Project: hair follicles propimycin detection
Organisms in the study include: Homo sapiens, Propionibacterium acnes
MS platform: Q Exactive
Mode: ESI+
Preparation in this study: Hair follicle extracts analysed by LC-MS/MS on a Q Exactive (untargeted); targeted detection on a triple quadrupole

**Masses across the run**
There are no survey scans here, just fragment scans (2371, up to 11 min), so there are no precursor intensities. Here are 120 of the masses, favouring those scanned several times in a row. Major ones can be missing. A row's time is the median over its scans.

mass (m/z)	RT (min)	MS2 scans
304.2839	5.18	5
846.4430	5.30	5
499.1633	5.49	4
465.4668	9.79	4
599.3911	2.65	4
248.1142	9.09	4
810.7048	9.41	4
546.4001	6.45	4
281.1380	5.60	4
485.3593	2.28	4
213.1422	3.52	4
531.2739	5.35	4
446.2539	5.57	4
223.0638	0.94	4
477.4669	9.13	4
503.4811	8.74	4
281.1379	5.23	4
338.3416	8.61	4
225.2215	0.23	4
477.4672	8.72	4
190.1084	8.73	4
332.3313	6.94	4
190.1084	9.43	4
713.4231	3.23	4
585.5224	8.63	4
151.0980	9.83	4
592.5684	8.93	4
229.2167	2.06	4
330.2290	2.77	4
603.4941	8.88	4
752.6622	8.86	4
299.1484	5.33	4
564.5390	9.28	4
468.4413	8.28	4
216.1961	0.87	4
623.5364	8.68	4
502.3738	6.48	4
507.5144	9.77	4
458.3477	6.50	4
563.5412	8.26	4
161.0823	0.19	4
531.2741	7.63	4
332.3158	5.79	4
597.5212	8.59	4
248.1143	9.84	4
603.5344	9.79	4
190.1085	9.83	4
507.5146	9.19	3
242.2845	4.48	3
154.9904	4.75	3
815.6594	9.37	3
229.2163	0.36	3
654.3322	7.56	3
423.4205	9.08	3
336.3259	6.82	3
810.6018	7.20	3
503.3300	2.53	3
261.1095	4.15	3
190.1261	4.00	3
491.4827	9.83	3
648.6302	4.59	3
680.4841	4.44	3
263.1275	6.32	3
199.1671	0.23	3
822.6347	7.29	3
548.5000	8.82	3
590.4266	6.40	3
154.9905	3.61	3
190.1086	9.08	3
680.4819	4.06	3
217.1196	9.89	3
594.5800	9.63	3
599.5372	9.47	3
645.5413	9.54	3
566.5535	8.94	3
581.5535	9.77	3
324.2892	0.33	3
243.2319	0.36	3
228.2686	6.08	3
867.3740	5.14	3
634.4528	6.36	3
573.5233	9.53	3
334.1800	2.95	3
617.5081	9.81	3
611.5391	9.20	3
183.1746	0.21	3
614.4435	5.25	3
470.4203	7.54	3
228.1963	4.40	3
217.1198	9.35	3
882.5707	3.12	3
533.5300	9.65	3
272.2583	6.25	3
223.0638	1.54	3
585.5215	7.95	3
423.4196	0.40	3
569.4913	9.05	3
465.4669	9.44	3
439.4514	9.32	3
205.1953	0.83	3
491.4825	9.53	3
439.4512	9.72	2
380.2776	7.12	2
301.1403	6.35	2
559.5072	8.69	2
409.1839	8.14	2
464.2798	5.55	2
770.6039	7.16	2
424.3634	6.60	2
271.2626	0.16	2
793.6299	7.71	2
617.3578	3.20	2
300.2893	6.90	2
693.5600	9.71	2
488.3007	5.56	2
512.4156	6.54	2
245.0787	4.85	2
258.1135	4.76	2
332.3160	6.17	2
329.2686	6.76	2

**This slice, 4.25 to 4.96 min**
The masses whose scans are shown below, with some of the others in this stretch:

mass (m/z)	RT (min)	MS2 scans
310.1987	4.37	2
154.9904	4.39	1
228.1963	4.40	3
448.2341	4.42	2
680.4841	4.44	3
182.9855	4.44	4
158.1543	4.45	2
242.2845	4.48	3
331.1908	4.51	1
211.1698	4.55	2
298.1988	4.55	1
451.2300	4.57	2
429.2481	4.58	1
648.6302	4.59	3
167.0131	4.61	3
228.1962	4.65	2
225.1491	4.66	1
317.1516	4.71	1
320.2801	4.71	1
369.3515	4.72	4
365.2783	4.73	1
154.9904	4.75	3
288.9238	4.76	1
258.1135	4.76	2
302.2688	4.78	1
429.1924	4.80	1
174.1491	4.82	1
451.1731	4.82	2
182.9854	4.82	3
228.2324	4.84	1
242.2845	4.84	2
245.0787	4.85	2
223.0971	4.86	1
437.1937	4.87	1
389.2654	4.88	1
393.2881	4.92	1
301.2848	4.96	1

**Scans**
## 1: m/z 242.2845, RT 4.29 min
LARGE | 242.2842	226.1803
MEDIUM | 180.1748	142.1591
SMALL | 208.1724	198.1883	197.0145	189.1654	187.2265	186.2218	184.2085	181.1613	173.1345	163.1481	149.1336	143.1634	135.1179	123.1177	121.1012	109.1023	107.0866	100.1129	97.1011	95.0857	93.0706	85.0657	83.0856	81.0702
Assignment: Ion formula C16H36N+; adduct and structure open.

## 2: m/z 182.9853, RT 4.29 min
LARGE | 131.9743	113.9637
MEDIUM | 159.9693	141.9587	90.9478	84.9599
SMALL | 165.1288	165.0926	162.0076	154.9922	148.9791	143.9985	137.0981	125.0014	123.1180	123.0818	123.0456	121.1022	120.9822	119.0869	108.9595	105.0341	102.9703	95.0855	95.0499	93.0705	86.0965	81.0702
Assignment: Likely inorganic or metal-containing ion. Confidence 0.80.

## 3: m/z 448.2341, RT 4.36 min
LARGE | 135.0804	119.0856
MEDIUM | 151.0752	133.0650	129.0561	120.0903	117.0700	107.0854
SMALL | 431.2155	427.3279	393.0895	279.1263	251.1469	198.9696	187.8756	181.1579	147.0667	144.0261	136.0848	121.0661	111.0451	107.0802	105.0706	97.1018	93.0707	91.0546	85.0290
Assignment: C24H34NO7+; most likely C24H30O7 as [M+NH4]+. No structure assigned. Confidence 0.75.
Assigned peaks: 151.0752 C9H11O2+; 135.0804 C9H11O+; 133.0650 C9H9O+; 119.0856 C9H11+; 117.0700 C9H9+; 107.0854 C8H11+

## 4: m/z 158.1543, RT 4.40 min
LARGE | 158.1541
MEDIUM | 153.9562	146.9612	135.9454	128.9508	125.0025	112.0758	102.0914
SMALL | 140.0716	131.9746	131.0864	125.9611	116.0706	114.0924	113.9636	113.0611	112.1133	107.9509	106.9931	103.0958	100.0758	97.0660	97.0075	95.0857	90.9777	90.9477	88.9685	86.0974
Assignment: Best ion formula, uncertain: C9H20NO+.

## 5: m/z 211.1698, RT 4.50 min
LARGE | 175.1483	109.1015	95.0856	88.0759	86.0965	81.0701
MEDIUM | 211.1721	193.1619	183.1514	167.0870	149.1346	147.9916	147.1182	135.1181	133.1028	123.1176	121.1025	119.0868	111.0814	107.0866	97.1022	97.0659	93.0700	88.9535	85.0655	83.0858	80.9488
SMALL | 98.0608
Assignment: Neutral losses: 2 H2O to 175.1483. By mass alone: 111.0814 C7H11O+, 109.1015 C8H13+, 97.1022 C7H13+, 95.0856 C7H11+, 93.0700 C7H9+, 85.0655 C5H9O+, 83.0858 C6H11+, 81.0701 C6H9+. No formula scored well. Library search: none.

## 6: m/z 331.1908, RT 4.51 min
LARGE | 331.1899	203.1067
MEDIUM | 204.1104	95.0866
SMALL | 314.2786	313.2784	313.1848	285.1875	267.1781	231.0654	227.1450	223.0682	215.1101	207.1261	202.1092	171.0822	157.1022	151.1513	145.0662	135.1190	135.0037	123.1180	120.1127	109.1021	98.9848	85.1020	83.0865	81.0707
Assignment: Ion formula C20H27O4+; adduct and structure open. This scan alone may not settle the call. Confidence 0.96.
Assigned peaks: 331.1899 C20H27O4+ (precursor); 203.1067 C13H15O2+; 81.0707 C6H9+

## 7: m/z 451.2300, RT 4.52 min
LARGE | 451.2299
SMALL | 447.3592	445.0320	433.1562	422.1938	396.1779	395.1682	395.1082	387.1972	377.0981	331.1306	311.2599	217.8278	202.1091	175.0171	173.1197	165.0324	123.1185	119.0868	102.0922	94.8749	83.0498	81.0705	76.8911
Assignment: Best ion formula, uncertain: C22H36NaO8+.

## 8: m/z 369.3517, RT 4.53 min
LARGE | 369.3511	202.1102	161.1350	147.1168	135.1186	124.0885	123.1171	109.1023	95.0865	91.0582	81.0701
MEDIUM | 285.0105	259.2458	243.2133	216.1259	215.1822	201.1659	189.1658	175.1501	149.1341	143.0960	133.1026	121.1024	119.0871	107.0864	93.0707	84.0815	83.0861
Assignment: By mass alone: 147.1168 C11H15+, 107.0864 C8H11+, 95.0865 C7H11+, 93.0707 C7H9+, 84.0815 C5H10N+, 83.0861 C6H11+, 81.0701 C6H9+. No formula scored well. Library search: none.

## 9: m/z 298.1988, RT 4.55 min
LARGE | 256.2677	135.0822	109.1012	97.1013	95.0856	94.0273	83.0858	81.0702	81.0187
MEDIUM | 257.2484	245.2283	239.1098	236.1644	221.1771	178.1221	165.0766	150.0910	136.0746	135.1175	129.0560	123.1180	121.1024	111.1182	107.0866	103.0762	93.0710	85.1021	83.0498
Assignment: By mass alone: 103.0762 C5H11O2+, 97.1013 C7H13+, 95.0856 C7H11+, 85.1021 C6H13+, 83.0858 C6H11+, 83.0498 C5H7O+, 81.0702 C6H9+. No formula scored well. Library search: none.

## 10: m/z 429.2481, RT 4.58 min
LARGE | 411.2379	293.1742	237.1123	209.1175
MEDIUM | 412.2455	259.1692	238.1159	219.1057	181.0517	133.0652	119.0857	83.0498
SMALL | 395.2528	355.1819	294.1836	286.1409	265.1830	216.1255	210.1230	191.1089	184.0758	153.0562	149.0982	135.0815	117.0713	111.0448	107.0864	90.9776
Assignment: C22H37O8+; most likely C22H36O8 as [M+H]+. No structure assigned. Confidence 0.88.
Assigned peaks: 411.2379 C22H35O7+; 293.1742 C17H25O4+; 237.1123 C13H17O4+; 209.1175 C12H17O3+; 135.0815 C9H11O+; 133.0652 C9H9O+; 119.0857 C9H11+; 83.0498 C5H7O+

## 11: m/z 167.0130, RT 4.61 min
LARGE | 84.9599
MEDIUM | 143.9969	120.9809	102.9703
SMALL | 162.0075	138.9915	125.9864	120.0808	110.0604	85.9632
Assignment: Likely inorganic or metal-containing ion. Confidence 0.80.

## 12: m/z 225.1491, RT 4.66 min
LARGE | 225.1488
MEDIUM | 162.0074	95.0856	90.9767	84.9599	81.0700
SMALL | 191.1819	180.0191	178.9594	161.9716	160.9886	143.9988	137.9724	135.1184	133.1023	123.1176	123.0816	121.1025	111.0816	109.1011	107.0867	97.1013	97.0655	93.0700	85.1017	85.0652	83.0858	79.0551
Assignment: Ion formula C13H21O3+; adduct and structure open.

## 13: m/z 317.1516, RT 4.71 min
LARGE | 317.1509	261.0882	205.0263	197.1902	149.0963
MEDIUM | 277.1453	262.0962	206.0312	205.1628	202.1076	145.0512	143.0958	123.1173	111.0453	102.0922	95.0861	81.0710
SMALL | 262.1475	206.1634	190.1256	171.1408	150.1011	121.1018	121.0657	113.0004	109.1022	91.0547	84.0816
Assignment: Neutral losses: C4H8 to 261.0882. By mass alone: 121.0657 C8H9O+, 109.1022 C8H13+, 102.0922 C5H12NO+, 95.0861 C7H11+, 84.0816 C5H10N+. No formula scored well. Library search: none.

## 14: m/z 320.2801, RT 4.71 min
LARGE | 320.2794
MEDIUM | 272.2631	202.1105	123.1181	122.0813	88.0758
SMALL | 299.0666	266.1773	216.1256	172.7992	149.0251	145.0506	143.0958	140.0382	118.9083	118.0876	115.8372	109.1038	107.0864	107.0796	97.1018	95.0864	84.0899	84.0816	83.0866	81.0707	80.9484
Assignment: C17H38NO4+; most likely C17H37NO4 as [M+H]+. No structure assigned. Confidence 0.72.
Assigned peaks: 320.2794 C17H38NO4+ (precursor); 122.0813 C4H12NO3+; 107.0864 C8H11+; 97.1018 C7H13+; 95.0864 C7H11+; 88.0758 C4H10NO+; 84.0816 C5H10N+; 83.0866 C6H11+; 81.0707 C6H9+

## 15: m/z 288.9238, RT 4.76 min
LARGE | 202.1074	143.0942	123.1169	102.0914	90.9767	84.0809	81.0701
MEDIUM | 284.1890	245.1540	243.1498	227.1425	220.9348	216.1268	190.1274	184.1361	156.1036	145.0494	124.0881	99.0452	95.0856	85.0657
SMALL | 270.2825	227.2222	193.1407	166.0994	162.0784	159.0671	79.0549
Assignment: By mass alone: 85.0657 C5H9O+, 84.0809 C5H10N+, 81.0701 C6H9+, 79.0549 C6H7+. Commonly read as 84.0809 (lysine or pipecolate immonium), though other structures fit. No formula scored well. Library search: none.

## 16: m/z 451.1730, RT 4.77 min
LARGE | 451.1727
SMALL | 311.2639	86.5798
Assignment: Best ion formula, uncertain: C24H28NaO7+. This ion alone may not settle the call.

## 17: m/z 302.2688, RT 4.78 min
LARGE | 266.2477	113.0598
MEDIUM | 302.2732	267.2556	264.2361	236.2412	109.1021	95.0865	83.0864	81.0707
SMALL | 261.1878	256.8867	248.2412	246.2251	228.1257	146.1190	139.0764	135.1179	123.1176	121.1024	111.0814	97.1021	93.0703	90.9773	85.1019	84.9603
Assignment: C17H36NO3+; most likely C17H35NO3 as [M+H]+. No structure assigned. Confidence 0.71.
Assigned peaks: 266.2477 C17H32NO+; 139.0764 C8H11O2+; 113.0598 C6H9O2+; 111.0814 C7H11O+; 109.1021 C8H13+; 97.1021 C7H13+; 95.0865 C7H11+; 93.0703 C7H9+; 85.1019 C6H13+; 83.0864 C6H11+; 81.0707 C6H9+

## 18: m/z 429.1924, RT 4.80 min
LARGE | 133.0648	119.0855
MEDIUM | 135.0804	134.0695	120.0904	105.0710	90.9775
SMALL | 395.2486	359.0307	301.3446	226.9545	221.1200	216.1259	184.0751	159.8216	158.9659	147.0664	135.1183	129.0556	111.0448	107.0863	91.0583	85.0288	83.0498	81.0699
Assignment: Best ion formula, uncertain: C24H29O7+. Confidence 0.74.
Assigned peaks: 135.0804 C9H11O+; 133.0648 C9H9O+; 119.0855 C9H11+; 107.0863 C8H11+; 85.0288 C4H5O2+

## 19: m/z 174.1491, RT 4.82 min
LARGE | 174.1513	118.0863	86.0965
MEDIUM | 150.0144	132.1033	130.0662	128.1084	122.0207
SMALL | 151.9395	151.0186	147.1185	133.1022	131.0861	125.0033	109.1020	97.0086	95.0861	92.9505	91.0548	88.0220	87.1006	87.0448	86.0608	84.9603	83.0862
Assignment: Neutral losses: C3H6 to 132.1033, C2H6O to 128.1084, C4H8 to 118.0863. By mass alone: 118.0863 C5H12NO2+, 87.0448 C4H7O2+, 86.0965 C5H12N+, 86.0608 C4H8NO+. Commonly read as 86.0965 (leucine or isoleucine immonium), though other structures fit. Tentative formulas, best first: C9H20NO2+ 0.32. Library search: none.

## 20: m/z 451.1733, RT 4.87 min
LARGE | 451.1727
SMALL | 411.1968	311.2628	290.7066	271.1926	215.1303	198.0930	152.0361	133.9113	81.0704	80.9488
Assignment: Best ion formula, uncertain: C24H28NaO7+. This ion alone may not settle the call.

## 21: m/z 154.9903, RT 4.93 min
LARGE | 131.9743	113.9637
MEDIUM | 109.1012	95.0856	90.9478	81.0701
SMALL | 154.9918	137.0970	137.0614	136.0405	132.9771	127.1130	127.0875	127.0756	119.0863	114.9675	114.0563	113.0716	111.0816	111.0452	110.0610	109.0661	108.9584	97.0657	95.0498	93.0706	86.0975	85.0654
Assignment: Reads as iron adduct ion (FeC4H7N2O+). Confidence 0.92.

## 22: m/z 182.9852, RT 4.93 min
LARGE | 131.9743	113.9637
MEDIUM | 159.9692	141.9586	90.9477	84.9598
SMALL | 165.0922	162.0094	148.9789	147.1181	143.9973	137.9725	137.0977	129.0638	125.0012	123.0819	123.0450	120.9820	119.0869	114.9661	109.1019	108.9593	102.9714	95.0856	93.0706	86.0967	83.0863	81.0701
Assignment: Likely inorganic or metal-containing ion. Confidence 0.80.

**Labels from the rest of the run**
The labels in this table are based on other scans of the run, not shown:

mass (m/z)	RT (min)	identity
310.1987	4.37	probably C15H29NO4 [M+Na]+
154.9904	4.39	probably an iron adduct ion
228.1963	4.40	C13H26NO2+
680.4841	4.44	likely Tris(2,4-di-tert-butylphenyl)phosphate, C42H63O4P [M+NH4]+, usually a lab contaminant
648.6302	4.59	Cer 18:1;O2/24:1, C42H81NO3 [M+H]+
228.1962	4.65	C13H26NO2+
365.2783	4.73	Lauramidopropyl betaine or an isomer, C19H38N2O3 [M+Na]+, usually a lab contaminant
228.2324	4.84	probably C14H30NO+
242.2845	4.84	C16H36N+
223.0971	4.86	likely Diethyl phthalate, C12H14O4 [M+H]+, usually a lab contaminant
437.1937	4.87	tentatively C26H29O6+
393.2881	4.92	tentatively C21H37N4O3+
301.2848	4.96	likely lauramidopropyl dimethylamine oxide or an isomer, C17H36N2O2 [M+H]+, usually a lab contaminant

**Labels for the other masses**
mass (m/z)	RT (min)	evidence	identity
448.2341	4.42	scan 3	probably C24H30O7 [M+NH4]+
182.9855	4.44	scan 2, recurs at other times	probably an inorganic or metal-containing ion (perhaps background, or a peak's tail)
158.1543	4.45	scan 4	tentatively C9H20NO+
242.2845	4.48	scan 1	probably C16H36N+
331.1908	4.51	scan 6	probably C20H27O4+
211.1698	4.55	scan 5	not assigned
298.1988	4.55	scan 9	not assigned
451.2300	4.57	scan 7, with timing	probably [M+Na]+ of the molecule that gives 429.2481 (C22H36O8)
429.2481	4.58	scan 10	probably C22H36O8 [M+H]+
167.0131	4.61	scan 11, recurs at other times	probably an inorganic or metal-containing ion (perhaps background, or a peak's tail)
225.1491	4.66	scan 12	probably C13H21O3+
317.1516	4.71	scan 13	not assigned
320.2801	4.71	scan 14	probably C17H37NO4 [M+H]+
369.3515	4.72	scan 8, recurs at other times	not assigned (perhaps background, or a peak's tail)
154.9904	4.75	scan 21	probably an iron adduct ion
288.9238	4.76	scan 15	not assigned
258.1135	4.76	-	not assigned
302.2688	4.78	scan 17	probably C17H35NO3 [M+H]+
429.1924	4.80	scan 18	tentatively C24H29O7+
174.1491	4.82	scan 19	not assigned
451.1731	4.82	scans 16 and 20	tentatively C24H28NaO7+
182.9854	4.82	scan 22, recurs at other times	probably an inorganic or metal-containing ion (perhaps background, or a peak's tail)
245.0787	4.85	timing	probably [M+Na]+ of the molecule that gives 223.0971 (likely Diethyl phthalate), usually a lab contaminant
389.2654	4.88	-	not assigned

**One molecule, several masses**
- At 4.58 min, 2 masses probably come from one molecule, C22H36O8: 429.2481 [M+H]+ and 451.2300 [M+Na]+.
- At 4.86 min, 2 masses probably come from one molecule, likely Diethyl phthalate (C12H14O4), usually a lab contaminant: 223.0971 [M+H]+ and 245.0787 [M+Na]+.